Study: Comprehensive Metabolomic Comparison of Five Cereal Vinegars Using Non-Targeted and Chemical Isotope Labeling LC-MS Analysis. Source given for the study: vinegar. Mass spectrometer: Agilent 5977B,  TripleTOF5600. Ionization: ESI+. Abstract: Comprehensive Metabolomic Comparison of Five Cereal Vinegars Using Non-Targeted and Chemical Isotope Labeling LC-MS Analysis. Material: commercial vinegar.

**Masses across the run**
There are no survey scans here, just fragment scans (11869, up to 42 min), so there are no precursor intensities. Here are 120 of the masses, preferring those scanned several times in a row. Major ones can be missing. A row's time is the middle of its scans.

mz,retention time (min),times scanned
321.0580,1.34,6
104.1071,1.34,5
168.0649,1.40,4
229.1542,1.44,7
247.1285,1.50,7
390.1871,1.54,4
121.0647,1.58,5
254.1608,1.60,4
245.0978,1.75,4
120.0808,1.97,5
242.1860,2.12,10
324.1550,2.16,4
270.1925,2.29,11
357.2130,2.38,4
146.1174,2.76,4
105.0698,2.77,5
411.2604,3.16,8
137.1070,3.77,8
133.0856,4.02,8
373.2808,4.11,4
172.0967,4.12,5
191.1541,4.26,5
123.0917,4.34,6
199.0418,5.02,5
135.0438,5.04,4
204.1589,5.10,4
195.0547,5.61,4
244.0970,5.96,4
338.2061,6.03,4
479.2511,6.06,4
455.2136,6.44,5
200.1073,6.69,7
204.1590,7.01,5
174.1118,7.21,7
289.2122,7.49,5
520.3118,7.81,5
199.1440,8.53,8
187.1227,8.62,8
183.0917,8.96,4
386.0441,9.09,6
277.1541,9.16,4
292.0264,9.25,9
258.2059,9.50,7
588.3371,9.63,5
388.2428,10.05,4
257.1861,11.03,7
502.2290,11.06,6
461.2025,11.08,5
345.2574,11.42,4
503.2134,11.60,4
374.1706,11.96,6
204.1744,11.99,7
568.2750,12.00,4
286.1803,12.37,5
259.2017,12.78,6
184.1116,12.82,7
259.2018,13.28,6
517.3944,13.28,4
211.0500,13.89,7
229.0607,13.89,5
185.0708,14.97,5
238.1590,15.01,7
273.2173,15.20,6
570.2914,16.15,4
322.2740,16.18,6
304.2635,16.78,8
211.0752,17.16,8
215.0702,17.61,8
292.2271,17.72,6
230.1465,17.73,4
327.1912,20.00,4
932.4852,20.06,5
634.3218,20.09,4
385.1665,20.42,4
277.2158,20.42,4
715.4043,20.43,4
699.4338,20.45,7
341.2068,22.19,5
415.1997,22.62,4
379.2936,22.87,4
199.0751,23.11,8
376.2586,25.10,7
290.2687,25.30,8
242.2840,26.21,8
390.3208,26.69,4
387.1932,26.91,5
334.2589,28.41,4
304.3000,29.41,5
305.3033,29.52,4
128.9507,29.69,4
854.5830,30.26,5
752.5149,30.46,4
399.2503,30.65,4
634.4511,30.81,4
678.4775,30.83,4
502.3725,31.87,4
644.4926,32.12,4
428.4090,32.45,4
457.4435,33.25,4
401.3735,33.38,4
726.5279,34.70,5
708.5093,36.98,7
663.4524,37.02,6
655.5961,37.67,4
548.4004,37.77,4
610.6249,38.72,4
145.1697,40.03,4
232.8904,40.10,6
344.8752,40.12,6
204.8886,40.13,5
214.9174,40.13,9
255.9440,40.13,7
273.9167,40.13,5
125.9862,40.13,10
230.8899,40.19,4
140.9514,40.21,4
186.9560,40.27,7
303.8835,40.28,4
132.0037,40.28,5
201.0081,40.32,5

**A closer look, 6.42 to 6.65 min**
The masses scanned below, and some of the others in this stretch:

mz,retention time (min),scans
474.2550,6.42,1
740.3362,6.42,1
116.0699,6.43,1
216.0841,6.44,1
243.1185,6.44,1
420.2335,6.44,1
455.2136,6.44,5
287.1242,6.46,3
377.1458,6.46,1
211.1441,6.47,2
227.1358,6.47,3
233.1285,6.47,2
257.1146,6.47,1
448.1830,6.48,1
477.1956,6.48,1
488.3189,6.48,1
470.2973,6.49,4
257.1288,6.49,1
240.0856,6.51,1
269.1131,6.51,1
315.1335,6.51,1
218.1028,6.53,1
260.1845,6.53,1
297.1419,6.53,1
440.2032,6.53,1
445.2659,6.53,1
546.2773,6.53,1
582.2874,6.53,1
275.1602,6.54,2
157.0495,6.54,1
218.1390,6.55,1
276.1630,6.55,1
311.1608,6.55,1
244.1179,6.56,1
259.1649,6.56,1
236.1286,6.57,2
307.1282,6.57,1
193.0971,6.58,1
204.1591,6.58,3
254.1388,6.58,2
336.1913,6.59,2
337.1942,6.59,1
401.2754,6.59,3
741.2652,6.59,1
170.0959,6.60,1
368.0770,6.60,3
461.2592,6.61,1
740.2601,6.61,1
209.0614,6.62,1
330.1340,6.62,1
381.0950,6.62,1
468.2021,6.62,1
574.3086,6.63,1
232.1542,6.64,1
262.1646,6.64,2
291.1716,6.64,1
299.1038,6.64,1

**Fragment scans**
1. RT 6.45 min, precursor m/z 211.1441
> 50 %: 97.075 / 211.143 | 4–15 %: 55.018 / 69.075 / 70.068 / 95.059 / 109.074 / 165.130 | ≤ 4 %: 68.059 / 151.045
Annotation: Tentative composition C11H19N2O2+. The call may need more than this one scan. (p = 0.67).
Possible structures for C11H18N2O2 [M+H]+ (probability):
  6-(4,5-dimethylimidazol-1-yl)hexanoic acid, Cc1ncn(CCCCCC(=O)O)c1C, p=13%
  not listed, p=87%
Peak assignments:
  55.018 C3H3O+ loss of C8H16N2O
  97.075 C5H9N2+ loss of C6H10O2
  211.143 C11H19N2O2+ precursor

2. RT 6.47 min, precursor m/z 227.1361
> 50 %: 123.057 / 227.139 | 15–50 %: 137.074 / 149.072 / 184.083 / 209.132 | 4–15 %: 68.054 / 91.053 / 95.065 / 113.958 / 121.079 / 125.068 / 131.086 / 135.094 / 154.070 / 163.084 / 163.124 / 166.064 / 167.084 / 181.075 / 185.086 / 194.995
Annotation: Formula: undetermined. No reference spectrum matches.

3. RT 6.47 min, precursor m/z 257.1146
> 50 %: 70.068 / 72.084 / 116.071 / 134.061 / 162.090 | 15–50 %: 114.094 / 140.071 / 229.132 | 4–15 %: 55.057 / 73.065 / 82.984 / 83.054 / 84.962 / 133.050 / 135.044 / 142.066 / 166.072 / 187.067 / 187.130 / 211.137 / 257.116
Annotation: Small ions: 116.071 C5H10NO2+. Formula: undetermined. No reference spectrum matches.

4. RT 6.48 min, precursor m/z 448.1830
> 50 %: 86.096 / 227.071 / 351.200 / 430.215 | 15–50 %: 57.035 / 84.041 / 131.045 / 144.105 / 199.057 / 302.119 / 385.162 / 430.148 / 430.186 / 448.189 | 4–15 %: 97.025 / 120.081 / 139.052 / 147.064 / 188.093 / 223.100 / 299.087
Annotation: Small ions: 120.081 C8H10N+, 86.096 C5H12N+. Often a marker: 86.096 (leucine or isoleucine immonium); isomers are possible. Formula: undetermined. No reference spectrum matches.

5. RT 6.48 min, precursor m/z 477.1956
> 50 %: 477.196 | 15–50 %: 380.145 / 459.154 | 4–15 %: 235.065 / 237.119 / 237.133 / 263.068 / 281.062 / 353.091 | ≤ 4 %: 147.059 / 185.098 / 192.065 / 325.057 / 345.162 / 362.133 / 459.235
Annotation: Ion formula C20H30N4NaO8+; adduct and structure open. (p = 0.95). Class: Carboxylic acids and derivatives. Another ion of the same compound would help confirm this.
Peak assignments:
  192.065 C10H10NO3+
  235.065 C4H12N4NaO6+
  237.119 C7H17N4O5+
  281.062 C11H14NaO7+ loss of C9H16N4O
  345.162 C13H26N2NaO7+ loss of C7H4N2O
  477.196 C20H30N4NaO8+ precursor

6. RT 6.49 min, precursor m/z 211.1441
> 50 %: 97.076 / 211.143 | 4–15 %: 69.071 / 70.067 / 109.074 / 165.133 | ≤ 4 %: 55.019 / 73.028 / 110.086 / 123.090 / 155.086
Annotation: Ion formula C11H19N2O2+; adduct and structure open. Another ion of the same compound would help confirm this. (p = 0.92).
Peak assignments:
  55.019 C3H3O+ loss of C8H16N2O
  73.028 C3H5O2+ loss of C8H14N2
  97.076 C5H9N2+ loss of C6H10O2
  211.143 C11H19N2O2+ precursor

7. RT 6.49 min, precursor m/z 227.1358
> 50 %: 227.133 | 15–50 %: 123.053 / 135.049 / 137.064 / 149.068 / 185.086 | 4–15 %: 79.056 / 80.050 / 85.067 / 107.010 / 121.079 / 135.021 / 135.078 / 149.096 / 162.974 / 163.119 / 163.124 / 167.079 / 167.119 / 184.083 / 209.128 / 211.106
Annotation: Neutral losses: CH2O2 + H2O to 163.119. Formula: undetermined. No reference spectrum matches.

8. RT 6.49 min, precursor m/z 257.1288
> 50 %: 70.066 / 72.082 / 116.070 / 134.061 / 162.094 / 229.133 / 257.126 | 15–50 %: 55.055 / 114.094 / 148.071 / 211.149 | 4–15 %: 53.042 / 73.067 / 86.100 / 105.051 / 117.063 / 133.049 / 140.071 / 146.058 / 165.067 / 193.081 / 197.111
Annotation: Small ions: 72.082 C4H10N+, 70.066 C4H8N+, 55.055 C4H7+. Often a marker: 70.066 (proline immonium); isomers are possible. Formula: undetermined. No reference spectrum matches.

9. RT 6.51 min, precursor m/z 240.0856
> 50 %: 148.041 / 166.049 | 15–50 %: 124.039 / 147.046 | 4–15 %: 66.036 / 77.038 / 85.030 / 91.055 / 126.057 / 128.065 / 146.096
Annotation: Tentative composition C9H15NNaO5+. Another ion of the same compound would help confirm this. (p = 0.76).
Peak assignments:
  77.038 C6H5+
  91.055 C7H7+
  124.039 C6H6NO2+
  166.049 C8H8NO3+

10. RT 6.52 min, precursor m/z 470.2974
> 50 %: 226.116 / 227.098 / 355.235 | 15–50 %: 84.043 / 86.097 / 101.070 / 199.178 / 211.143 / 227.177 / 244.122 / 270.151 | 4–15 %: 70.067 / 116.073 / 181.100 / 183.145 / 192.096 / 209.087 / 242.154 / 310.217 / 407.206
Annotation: Likely formula C22H39N5O6 ([M+H]+, ion C22H40N5O6+). (p = 0.88).
Peak assignments:
  86.097 C5H12N+
  181.100 C14H13+
  209.087 C5H13N4O5+
  226.116 C5H16N5O5+
  227.098 C5H15N4O6+
  227.177 C12H23N2O2+
  242.154 C16H20NO+
  355.235 C17H31N4O4+ loss of C5H9NO2

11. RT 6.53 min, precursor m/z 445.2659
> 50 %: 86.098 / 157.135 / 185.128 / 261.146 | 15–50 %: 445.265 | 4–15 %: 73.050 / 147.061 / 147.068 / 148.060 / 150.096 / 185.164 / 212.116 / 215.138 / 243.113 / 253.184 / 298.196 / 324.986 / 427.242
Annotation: Likely formula C20H36N4O7 ([M+H]+, ion C20H37N4O7+). (p = 0.95).
Peak assignments:
  148.060 C5H10NO4+
  157.135 C8H17N2O+
  185.128 C9H17N2O2+
  185.164 C10H21N2O+
  215.138 C10H19N2O3+
  243.113 C14H15N2O2+
  261.146 C11H21N2O5+ loss of C9H16N2O2
  298.196 C11H28N3O6+ loss of C9H9NO
  445.265 C20H37N4O7+ precursor

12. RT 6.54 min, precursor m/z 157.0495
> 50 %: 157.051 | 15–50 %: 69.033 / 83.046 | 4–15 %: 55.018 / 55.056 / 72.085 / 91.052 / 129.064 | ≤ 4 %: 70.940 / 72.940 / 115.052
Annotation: Tentative composition C7H9O4+.

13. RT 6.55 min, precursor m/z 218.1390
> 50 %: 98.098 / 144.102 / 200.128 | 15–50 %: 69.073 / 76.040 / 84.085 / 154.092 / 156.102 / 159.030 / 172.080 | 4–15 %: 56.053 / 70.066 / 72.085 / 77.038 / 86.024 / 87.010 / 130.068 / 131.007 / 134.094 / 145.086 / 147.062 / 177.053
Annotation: Ion formula C10H20NO4+; adduct and structure open. (p = 0.99).
Peak assignments:
  70.066 C4H8N+ loss of C6H12O4
  76.040 C2H6NO2+ loss of C8H14O2
  77.038 C6H5+
  86.024 C3H4NO2+ loss of C7H16O2
  98.098 C6H12N+ loss of C4H8O4
  144.102 C7H14NO2+ loss of C3H6O2
  145.086 C7H13O3+ loss of C3H7NO
  156.102 C8H14NO2+ loss of C2H6O2
  200.128 C10H18NO3+ loss of H2O

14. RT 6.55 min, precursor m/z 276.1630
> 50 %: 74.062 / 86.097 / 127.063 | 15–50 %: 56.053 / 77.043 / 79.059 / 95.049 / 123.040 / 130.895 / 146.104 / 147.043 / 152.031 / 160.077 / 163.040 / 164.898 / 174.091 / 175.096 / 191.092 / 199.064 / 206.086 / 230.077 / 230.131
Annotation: Tentative composition C12H23N2O5+. What was isolated is the M+1 isotope of that ion.

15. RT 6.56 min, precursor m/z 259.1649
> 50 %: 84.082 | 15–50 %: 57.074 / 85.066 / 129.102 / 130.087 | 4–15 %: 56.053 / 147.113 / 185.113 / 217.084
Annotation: Likely formula C12H22N2O4 ([M+H]+, ion C12H23N2O4+). (p = 0.96). Class: Carboxylic acids and derivatives.
Peak assignments:
  84.082 C5H10N+ loss of C7H13NO4
  85.066 C5H9O+ loss of C7H14N2O3
  129.102 C6H13N2O+ loss of C6H10O3
  130.087 C6H12NO2+ loss of C6H11NO2
  147.113 C6H15N2O2+ loss of C6H8O2

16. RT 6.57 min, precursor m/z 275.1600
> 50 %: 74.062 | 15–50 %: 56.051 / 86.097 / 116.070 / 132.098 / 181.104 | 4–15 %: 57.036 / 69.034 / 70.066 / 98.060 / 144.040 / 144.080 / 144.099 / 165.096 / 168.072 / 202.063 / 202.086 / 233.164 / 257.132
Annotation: Likely formula C12H22N2O5 ([M+H]+, ion C12H23N2O5+). Much of the strong signal is not assigned to this ion.

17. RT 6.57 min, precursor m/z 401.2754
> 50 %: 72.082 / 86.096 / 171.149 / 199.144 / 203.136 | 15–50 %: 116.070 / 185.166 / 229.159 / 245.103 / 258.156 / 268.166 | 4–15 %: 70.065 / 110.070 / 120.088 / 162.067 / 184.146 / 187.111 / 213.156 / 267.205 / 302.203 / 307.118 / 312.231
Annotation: Likely formula C19H36N4O5 ([M+H]+, ion C19H37N4O5+). (p = 0.94).
Possible structures for C19H36N4O5 [M+H]+ (probability):
  CCC(C)C(NC(=O)C(NC(=O)C(N)C(C)C)C(C)C)C(=O)NC(C)C(=O)O, p=13%
  CCC(C)C(NC(=O)C(C)NC(=O)C(NC(=O)C(N)C(C)C)C(C)C)C(=O)O (in silico), p=6%
  CC(C)CC(NC(=O)C(C)NC(=O)C(NC(=O)C(N)C(C)C)C(C)C)C(=O)O (in silico), p=5%
  not listed, p=76%
Peak assignments:
  70.065 C4H8N+
  86.096 C5H12N+
  110.070 C5H8N3+
  162.067 C8H8N3O+
  171.149 C9H19N2O+
  185.166 C10H21N2O+
  187.111 C13H15O+
  199.144 C10H19N2O2+
  229.159 C16H21O+
  267.205 C15H27N2O2+ loss of C4H10N2O3
  268.166 C13H22N3O3+ loss of C6H15NO2

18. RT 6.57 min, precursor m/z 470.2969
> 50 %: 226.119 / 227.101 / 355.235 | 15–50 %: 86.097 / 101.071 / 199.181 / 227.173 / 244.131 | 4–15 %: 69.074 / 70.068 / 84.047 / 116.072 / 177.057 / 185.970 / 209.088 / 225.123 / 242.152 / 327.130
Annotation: Likely formula C22H39N5O6 ([M+H]+, ion C22H40N5O6+). (p = 0.90).
Peak assignments:
  86.097 C5H12N+
  101.071 C4H9N2O+
  116.072 C5H10NO2+
  199.181 C11H23N2O+
  209.088 C5H13N4O5+
  225.123 C11H17N2O3+
  226.119 C10H16N3O3+
  327.130 C13H19N4O6+ loss of C9H21N
  355.235 C17H31N4O4+ loss of C5H9NO2

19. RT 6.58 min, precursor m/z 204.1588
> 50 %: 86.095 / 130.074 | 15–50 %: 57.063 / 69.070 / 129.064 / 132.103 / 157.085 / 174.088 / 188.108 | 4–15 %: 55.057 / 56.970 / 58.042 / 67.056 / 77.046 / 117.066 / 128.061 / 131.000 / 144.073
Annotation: Tentative composition C10H22NO3+. Much of the strong signal is not assigned to this ion.

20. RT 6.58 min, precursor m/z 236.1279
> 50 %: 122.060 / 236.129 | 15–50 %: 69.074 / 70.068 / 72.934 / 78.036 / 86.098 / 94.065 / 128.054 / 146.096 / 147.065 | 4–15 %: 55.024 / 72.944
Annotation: Tentative composition C13H18NO3+.

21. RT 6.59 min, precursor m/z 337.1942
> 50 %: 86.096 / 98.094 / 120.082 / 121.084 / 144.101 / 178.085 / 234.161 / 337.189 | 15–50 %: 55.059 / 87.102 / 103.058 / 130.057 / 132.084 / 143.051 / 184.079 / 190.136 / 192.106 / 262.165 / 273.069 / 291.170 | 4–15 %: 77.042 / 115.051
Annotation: Tentatively Phe-Ile-Gly, CCC(C)C(NC(=O)C(N)Cc1ccccc1)C(=O)NCC(=O)O or a related isomer (C17H25N3O4, [M+H]+). What was isolated is the M+1 isotope of that ion. (p = 0.52)

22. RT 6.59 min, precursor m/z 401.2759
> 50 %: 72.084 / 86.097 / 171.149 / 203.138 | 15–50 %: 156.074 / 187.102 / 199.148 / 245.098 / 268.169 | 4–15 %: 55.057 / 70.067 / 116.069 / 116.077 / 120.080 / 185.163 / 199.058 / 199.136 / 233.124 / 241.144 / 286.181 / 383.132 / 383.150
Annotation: Likely formula C19H36N4O5 ([M+H]+, ion C19H37N4O5+). (p = 0.92).
Possible structures for C19H36N4O5 [M+H]+ (probability):
  CCC(C)C(NC(=O)C(NC(=O)C(N)C(C)C)C(C)C)C(=O)NC(C)C(=O)O, p=13%
  CCC(C)C(NC(=O)C(C)NC(=O)C(NC(=O)C(N)C(C)C)C(C)C)C(=O)O (in silico), p=6%
  CC(C)CC(NC(=O)C(C)NC(=O)C(NC(=O)C(N)C(C)C)C(C)C)C(=O)O (in silico), p=5%
  not listed, p=76%
Peak assignments:
  86.097 C5H12N+
  120.080 C8H10N+
  171.149 C9H19N2O+
  199.148 C15H19+
  203.138 C9H19N2O3+ loss of C10H18N2O2
  233.124 C8H17N4O4+ loss of C11H20O
  241.144 C13H21O4+ loss of C6H16N4O
  268.169 C18H22NO+
  286.181 C18H24NO2+

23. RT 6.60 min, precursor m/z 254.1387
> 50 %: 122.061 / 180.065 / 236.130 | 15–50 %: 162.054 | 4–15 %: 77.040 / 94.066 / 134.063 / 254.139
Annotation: Likely formula C13H19NO4 ([M+H]+, ion C13H20NO4+). (p = 0.96).
Peak assignments:
  94.066 C6H8N+ loss of C7H12O4
  122.061 C7H8NO+ loss of C6H12O3
  180.065 C9H10NO3+ loss of C4H10O
  236.130 C13H18NO3+ loss of H2O
  254.139 C13H20NO4+ precursor

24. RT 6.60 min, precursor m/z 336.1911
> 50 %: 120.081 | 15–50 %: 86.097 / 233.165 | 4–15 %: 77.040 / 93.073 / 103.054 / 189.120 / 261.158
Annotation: Likely formula C17H25N3O4 ([M+H]+, ion C17H26N3O4+). (p = 0.95).
Possible structures for C17H25N3O4 [M+H]+ (probability):
  Phe-Leu-Gly, CC(C)CC(NC(=O)C(N)Cc1ccccc1)C(=O)NCC(=O)O, p=11%
  Phe-Ile-Gly, CCC(C)C(NC(=O)C(N)Cc1ccccc1)C(=O)NCC(=O)O, p=10%
  not listed, p=79%
Peak assignments:
  77.040 C6H5+
  86.097 C5H12N+
  103.054 C8H7+
  120.081 C8H10N+
  233.165 C14H21N2O+ loss of C3H5NO3

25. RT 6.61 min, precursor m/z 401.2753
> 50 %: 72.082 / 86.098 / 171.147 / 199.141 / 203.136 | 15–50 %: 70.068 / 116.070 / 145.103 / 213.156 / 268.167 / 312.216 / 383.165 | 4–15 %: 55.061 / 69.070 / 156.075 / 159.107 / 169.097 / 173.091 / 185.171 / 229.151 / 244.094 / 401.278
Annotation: Small ions: 116.070 C5H10NO2+, 86.098 C5H12N+, 69.070 C5H9+. Often a marker: 86.098 (leucine or isoleucine immonium); isomers are possible. Formula: undetermined. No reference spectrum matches.

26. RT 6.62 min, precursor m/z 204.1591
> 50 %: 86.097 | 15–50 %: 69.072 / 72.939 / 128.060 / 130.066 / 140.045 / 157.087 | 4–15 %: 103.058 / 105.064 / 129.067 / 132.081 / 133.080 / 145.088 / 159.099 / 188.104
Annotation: Tentative composition C10H22NO3+. Much of the strong signal is not assigned to this ion.

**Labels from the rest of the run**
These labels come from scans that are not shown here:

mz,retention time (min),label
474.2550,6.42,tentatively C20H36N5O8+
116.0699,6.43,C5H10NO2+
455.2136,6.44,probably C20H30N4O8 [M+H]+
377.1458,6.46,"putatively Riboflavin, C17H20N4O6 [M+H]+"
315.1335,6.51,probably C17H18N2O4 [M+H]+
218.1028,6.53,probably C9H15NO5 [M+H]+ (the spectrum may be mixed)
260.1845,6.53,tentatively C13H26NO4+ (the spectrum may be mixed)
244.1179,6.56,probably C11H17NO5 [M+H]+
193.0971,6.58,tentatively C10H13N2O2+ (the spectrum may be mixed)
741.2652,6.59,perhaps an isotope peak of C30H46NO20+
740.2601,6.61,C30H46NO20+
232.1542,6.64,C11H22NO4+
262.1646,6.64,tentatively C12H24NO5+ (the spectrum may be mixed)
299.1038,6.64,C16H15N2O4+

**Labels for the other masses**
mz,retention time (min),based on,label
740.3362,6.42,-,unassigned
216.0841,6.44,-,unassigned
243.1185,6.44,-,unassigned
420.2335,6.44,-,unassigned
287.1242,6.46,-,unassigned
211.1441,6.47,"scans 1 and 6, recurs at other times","tentatively C11H19N2O2+ (perhaps background, or a peak's tail)"
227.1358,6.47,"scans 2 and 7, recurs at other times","unassigned (perhaps background, or a peak's tail)"
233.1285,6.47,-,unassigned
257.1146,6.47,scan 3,unassigned
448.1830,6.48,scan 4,unassigned
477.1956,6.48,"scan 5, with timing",probably [M+Na]+ of the molecule that gives 455.2136 (C20H30N4O8)
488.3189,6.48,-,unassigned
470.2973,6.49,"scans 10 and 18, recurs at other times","probably C22H39N5O6 [M+H]+ (perhaps background, or a peak's tail)"
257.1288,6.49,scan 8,unassigned
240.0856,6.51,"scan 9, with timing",probably [M+Na]+ of the molecule that gives 218.1028 (C9H15NO5)
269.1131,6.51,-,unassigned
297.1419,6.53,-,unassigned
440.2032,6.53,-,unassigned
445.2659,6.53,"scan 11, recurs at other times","probably C20H36N4O7 [M+H]+ (perhaps background, or a peak's tail)"
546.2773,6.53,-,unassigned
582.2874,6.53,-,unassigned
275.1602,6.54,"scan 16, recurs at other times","probably C12H22N2O5 [M+H]+ (the spectrum may be mixed) (perhaps background, or a peak's tail)"
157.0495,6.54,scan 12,tentatively C7H9O4+
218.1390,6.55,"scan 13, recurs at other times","C10H20NO4+ (perhaps background, or a peak's tail)"
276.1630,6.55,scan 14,perhaps an isotope peak of C12H23N2O5+
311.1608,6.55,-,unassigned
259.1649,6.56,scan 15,probably C12H22N2O4 [M+H]+
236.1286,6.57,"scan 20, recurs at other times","tentatively C13H18NO3+ (perhaps background, or a peak's tail)"
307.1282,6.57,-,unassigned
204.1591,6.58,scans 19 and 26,tentatively C10H22NO3+ (the spectrum may be mixed)
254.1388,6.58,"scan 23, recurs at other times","probably C13H19NO4 [M+H]+ (perhaps background, or a peak's tail)"
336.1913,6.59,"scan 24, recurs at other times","probably C17H25N3O4 [M+H]+ (perhaps background, or a peak's tail)"
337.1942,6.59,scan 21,perhaps an isotope peak of C17H26N3O4+
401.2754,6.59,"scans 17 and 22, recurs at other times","probably C19H36N4O5 [M+H]+ (perhaps background, or a peak's tail)"
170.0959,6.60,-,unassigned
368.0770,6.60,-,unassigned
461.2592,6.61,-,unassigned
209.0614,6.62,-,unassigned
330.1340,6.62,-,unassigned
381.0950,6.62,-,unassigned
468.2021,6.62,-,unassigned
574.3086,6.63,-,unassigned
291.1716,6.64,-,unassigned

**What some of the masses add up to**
- At 6.44 min, 2 masses probably come from one molecule, C20H30N4O8: 455.2136 [M+H]+ and 477.1956 [M+Na]+.
- At 6.53 min, 2 masses probably come from one molecule, C9H15NO5: 218.1028 [M+H]+ and 240.0856 [M+Na]+.